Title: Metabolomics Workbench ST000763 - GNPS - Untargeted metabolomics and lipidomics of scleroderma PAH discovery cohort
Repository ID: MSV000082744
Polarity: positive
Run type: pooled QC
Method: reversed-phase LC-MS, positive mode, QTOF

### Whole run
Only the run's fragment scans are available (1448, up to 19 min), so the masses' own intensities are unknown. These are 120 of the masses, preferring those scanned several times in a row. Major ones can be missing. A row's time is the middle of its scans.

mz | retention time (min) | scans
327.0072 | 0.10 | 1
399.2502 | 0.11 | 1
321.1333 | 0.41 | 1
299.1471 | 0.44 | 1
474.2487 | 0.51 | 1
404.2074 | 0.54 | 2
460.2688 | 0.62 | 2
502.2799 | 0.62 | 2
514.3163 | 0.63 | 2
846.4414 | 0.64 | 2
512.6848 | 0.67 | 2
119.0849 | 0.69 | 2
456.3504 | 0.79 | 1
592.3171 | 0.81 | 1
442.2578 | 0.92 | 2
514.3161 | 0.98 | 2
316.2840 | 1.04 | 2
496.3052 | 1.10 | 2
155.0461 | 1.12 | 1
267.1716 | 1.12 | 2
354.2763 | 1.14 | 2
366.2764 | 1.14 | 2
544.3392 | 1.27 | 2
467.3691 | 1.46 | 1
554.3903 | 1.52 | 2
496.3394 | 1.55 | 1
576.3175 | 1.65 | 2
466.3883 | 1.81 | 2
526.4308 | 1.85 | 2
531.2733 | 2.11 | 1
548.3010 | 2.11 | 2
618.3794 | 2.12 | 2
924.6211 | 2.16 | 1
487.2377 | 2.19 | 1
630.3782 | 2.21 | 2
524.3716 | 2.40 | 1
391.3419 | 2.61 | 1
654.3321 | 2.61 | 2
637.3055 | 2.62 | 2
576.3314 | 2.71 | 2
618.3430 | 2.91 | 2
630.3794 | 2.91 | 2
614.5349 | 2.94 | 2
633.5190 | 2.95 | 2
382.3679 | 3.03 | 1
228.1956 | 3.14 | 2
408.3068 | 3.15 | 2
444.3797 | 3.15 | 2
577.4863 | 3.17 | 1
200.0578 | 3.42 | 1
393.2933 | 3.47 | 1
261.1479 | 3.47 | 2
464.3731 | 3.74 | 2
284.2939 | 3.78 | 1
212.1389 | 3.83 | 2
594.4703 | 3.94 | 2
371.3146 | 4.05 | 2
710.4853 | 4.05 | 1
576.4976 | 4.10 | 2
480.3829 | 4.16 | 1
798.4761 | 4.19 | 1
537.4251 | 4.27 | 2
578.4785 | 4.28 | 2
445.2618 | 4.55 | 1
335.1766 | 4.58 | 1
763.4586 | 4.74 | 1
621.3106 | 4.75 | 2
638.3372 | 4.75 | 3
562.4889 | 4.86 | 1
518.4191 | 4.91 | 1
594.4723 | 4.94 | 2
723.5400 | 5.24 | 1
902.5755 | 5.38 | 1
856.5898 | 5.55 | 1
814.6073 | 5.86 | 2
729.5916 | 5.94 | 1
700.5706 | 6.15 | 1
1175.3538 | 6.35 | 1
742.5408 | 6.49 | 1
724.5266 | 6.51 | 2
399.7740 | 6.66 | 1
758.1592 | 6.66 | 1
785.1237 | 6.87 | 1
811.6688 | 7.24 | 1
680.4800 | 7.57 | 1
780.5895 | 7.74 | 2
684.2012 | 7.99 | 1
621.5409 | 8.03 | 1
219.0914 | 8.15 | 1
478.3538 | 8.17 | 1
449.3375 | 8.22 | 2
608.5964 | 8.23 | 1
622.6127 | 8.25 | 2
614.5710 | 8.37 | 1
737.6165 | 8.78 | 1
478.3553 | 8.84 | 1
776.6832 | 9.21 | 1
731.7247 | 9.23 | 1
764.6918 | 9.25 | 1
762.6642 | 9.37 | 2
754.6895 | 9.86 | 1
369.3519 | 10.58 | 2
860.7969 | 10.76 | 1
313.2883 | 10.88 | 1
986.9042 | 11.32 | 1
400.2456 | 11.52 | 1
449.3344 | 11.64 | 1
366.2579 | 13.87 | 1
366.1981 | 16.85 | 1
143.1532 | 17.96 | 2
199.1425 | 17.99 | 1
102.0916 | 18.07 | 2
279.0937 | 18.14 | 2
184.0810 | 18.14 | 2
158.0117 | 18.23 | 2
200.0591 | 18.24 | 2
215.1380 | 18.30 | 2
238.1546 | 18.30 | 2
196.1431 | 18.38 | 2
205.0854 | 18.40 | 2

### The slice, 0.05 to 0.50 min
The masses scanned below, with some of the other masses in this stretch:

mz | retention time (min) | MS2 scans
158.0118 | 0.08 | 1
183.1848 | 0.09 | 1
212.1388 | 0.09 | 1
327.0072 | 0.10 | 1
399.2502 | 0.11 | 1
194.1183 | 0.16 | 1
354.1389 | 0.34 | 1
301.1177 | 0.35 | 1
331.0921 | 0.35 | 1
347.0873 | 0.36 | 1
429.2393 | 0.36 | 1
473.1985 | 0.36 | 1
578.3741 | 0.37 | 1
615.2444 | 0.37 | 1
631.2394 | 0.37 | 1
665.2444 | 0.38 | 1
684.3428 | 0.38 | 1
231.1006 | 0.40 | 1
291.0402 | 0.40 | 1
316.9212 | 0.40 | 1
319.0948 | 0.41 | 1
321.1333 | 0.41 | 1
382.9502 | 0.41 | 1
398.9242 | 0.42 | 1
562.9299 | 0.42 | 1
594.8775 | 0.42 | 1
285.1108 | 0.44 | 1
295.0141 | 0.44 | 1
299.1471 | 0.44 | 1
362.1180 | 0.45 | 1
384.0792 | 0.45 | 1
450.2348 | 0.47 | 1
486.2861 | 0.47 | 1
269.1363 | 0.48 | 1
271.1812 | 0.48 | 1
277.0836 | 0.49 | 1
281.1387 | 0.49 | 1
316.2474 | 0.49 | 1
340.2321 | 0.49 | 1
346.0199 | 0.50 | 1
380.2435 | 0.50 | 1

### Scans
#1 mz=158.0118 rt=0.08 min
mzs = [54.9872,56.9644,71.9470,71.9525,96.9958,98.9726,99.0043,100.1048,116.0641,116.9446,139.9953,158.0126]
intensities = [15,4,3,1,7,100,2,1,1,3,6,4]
Likely inorganic or metal-containing ion. Estimated probability 0.80.

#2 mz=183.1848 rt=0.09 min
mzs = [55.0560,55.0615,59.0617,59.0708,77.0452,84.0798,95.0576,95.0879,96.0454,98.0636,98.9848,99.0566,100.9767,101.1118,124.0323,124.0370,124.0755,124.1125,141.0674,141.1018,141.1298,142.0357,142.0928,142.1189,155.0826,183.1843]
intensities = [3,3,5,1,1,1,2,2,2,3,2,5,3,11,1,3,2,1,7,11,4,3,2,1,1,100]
Losses from the precursor: C3H9N to 124.1125. Fragments with one fitting formula: 124.1125 C8H14N+, 84.0798 C5H10N+.

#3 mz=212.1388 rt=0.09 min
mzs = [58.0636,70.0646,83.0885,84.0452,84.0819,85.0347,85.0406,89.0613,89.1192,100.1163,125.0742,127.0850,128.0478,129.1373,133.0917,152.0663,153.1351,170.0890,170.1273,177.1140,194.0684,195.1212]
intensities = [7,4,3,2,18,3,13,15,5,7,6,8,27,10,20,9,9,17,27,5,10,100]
Losses from the precursor: C2H2O to 170.1273. Fragments with one fitting formula: 85.0406 C3H5N2O+.

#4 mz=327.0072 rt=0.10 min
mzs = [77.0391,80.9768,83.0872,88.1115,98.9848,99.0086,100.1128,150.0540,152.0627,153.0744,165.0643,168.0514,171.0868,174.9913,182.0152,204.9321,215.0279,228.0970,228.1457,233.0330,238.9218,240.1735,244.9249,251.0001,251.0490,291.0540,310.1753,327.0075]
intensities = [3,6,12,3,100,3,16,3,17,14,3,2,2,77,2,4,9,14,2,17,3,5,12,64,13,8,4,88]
Composition C9H19Cl3O4P+; not identified further. This scan alone may not settle the call.

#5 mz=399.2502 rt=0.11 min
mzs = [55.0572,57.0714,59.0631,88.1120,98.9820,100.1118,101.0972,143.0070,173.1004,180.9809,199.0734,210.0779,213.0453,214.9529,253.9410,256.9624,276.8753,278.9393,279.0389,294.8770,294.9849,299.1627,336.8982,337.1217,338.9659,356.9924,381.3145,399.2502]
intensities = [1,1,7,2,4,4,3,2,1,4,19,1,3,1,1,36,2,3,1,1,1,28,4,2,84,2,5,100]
Tentative composition C18H40O7P+.

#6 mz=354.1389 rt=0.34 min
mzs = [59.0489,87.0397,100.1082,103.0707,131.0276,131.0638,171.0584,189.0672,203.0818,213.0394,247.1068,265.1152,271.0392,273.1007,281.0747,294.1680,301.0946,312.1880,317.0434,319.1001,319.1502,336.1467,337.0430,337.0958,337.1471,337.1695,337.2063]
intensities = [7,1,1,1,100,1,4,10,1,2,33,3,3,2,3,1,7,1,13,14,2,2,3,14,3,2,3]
Losses from the precursor: H2O + NH3 to 319.1001. Fragments with one fitting formula: 59.0489 C3H7O+.

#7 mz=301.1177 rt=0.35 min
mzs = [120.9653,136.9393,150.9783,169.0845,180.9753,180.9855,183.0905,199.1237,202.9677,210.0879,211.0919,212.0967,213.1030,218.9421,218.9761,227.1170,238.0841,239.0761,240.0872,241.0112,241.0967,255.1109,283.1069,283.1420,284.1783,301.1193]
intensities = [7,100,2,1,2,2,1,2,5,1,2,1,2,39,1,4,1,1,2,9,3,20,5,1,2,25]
Composition C16H17N2O4+; not identified further. This scan alone may not settle the call. Much of the strong signal is not assigned to this ion.

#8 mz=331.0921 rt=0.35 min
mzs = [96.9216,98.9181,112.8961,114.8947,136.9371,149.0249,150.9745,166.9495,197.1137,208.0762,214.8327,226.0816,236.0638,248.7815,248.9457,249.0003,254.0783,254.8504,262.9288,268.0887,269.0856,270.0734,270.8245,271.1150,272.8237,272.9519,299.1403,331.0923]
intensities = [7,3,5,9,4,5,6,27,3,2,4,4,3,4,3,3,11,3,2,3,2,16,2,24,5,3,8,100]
Tentative composition C19H16NaO4+. This ion alone may not settle the call.

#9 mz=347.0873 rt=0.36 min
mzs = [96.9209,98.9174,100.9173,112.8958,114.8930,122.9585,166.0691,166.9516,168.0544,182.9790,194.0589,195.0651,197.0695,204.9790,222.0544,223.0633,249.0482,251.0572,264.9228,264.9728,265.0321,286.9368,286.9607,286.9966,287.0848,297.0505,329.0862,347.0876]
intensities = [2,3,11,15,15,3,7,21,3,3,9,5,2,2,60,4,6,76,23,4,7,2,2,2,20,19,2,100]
Tentative composition C16H15N2O7+. Estimated probability 0.68. Likely class: Benzene and substituted derivatives.
Structure candidates for C16H14N2O7 [M+H]+, most likely first:
  COC(=O)c1c(C)nc(CO)c(C(=O)O)c1-c1ccccc1[N+](=O)[O-], p=0.21
  COC(=O)c1c(C)nc(CO)c(C(=O)O)c1-c1cccc([N+](=O)[O-])c1 (in silico), p=0.03
  none of these, p=0.76
Peak assignments:
  194.0589 C13H8NO+
  195.0651 C10H11O4+
  222.0544 C14H8NO2+
  251.0572 C15H9NO3+•
  297.0505 C15H9N2O5+
  347.0876 C16H15N2O7+ (precursor)

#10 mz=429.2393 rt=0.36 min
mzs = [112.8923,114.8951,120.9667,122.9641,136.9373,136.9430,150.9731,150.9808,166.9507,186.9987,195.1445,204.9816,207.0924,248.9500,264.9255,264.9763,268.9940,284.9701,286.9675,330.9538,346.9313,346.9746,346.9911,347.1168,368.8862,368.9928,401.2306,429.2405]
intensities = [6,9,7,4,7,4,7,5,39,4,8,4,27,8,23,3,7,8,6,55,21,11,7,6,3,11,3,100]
Tentative composition C25H29N6O+. This scan alone may not settle the call.

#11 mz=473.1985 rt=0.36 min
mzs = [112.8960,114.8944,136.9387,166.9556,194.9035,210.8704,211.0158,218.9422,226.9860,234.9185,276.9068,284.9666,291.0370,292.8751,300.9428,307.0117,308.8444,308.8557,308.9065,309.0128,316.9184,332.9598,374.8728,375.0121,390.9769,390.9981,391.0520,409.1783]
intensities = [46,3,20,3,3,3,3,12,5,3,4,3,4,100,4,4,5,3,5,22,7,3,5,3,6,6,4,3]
Tentative composition C20H34NaO11+. This ion alone may not settle the call.

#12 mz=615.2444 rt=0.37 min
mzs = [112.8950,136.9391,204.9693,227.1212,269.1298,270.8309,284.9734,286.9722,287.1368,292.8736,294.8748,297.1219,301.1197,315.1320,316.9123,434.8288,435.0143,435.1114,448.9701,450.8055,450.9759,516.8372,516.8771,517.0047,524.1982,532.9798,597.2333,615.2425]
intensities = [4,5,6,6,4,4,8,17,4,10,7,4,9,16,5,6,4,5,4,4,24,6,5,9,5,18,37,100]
Ion C33H35N4O8+, likely [M+H]+ of C33H34N4O8; structure open.

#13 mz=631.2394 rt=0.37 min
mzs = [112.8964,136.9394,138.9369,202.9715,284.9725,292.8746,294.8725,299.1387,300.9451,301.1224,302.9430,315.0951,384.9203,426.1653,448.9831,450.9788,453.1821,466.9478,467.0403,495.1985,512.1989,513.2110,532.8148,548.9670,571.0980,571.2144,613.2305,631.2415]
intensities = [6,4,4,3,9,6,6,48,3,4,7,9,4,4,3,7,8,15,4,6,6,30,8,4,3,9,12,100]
Tentative composition C33H35N4O9+. Estimated probability 0.65.
Peak assignments:
  299.1387 C17H19N2O3+
  426.1653 C22H24N3O6+
  453.1821 C28H25N2O4+
  495.1985 C28H31O8+
  512.1989 C26H30N3O8+
  571.2144 C31H31N4O7+ (C2H4O2 lost)
  613.2305 C33H33N4O8+ (H2O lost)
  631.2415 C33H35N4O9+ (precursor)

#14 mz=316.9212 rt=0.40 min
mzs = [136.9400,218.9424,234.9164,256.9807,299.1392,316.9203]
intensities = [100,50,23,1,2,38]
Probably not a sample metabolite as such: salt cluster ion, C4H9O8PNaK2+. Estimated probability 0.97.

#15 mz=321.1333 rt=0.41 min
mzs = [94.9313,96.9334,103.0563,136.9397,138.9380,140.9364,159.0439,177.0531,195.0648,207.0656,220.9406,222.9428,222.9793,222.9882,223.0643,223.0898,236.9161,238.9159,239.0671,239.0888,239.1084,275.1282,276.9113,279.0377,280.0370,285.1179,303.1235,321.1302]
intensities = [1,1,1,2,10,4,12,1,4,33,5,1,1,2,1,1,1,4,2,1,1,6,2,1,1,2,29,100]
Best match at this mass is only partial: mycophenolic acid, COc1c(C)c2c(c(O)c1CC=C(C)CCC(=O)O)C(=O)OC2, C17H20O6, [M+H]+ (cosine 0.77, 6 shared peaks). Tentative formulas, best first: C17H21O6+ 0.95. Top candidate: [M+H]+ of C17H20O6. If C17H21O6+: assigned product ions: 303.1235 C17H19O5+, 275.1282 C16H19O4+, 207.0656 C11H11O4+, 195.0648 C10H11O4+, 159.0439 C10H7O2+. Losses from the precursor: H2O to 303.1235, CH2O2 to 275.1282.

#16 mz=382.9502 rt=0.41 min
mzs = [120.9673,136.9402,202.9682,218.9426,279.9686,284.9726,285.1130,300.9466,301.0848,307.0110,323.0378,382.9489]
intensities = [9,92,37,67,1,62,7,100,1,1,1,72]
Likely inorganic or metal-containing ion. Estimated probability 0.80.

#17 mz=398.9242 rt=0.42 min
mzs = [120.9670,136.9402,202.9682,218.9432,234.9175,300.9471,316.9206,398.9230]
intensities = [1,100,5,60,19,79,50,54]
Likely inorganic or metal-containing ion. Estimated probability 0.80.

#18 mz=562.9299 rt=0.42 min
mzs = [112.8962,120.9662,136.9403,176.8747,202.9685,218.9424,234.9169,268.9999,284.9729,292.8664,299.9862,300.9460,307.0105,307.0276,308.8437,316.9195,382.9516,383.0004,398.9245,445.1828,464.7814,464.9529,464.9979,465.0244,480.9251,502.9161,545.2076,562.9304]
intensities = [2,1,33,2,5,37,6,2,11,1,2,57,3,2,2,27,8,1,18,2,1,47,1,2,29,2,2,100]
Likely inorganic or metal-containing ion. Estimated probability 0.80.

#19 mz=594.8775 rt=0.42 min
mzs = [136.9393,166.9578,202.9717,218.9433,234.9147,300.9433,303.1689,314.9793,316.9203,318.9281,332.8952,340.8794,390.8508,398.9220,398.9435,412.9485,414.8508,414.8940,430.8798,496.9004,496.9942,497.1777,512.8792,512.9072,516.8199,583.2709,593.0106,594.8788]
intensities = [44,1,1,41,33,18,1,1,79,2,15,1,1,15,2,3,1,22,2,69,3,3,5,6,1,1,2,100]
Likely inorganic or metal-containing ion. Estimated probability 0.80.

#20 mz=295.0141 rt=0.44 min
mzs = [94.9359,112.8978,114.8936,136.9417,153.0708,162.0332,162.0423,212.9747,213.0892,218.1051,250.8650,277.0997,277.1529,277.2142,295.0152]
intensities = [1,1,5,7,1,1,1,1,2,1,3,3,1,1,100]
Likely inorganic or metal-containing ion. This scan alone may not settle the call. Estimated probability 0.77.

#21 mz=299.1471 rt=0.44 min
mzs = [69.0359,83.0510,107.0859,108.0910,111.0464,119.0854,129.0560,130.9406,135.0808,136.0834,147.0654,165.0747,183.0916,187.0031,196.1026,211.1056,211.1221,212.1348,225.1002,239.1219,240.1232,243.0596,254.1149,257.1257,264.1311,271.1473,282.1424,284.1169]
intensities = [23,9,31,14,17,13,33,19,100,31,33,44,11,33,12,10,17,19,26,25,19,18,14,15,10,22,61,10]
Fragments with one fitting formula: 135.0808 C9H11O+, 119.0854 C9H11+, 107.0859 C8H11+.

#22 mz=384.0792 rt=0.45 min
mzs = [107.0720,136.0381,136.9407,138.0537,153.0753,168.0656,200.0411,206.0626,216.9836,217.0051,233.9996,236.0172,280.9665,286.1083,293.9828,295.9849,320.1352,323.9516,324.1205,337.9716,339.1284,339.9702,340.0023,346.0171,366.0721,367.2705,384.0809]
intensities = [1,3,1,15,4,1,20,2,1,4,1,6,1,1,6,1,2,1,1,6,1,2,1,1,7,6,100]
Tentative composition C16H16F2N3O4S+. This scan alone may not settle the call.

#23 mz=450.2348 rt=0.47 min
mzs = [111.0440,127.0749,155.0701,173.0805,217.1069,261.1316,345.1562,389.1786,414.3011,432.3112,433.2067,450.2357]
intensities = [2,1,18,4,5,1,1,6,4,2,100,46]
[M+NH4]+ of C20H32O10, probably 1,4,7,14,17,20-hexaoxacyclohexacosane-8,13,21,26-tetrone, O=C1CCCCC(=O)OCCOCCOC(=O)CCCCC(=O)OCCOCCO1. Estimated probability 0.74. Likely class: Carboxylic acids and derivatives.
Structure candidates for C20H32O10 [M+NH4]+, most likely first:
  1,4,7,14,17,20-hexaoxacyclohexacosane-8,13,21,26-tetrone, O=C1CCCCC(=O)OCCOCCOC(=O)CCCCC(=O)OCCOCCO1, p=0.74
  none of these, p=0.26
Peak assignments:
  155.0701 C8H11O3+
  173.0805 C8H13O4+
  217.1069 C10H17O5+
  389.1786 C18H29O9+ (C2H7NO lost)
  433.2067 C20H33O10+ (NH3 lost)
  450.2357 C20H36NO10+ (precursor)

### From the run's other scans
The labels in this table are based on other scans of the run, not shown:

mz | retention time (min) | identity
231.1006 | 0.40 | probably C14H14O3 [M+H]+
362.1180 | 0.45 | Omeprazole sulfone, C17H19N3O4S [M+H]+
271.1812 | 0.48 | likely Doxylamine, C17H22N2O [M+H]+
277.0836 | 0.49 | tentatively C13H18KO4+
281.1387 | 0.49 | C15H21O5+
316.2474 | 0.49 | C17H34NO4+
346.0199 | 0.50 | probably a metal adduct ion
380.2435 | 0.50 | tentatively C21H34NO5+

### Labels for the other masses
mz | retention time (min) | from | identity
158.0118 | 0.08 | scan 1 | probably an inorganic or metal-containing ion
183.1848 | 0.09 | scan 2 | unassigned
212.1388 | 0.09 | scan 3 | unassigned
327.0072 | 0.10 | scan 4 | probably C9H19Cl3O4P+
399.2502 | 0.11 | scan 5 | tentatively C18H40O7P+
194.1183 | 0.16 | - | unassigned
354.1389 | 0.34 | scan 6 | unassigned
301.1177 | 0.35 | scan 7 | probably C16H17N2O4+ (the spectrum may be mixed)
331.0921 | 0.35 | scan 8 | tentatively C19H16NaO4+
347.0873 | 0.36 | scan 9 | tentatively C16H15N2O7+
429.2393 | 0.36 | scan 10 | tentatively C25H29N6O+
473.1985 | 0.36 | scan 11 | tentatively C20H34NaO11+
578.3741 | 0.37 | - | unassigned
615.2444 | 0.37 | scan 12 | probably C33H34N4O8 [M+H]+
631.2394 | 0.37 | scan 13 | tentatively C33H35N4O9+
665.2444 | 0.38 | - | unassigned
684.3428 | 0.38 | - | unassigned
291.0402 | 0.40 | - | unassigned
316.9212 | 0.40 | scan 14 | probably a salt cluster ion
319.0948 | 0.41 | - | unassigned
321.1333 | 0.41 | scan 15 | unassigned
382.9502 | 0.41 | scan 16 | probably an inorganic or metal-containing ion
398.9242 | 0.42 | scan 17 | probably an inorganic or metal-containing ion
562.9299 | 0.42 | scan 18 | probably an inorganic or metal-containing ion
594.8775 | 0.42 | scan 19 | probably an inorganic or metal-containing ion
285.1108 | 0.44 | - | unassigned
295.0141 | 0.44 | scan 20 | probably an inorganic or metal-containing ion
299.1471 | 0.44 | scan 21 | unassigned
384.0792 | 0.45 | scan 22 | tentatively C16H16F2N3O4S+
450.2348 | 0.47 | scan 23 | likely 1,4,7,14,17,20-hexaoxacyclohexacosane-8,13,21,26-tetrone, C20H32O10 [M+NH4]+, usually a lab contaminant
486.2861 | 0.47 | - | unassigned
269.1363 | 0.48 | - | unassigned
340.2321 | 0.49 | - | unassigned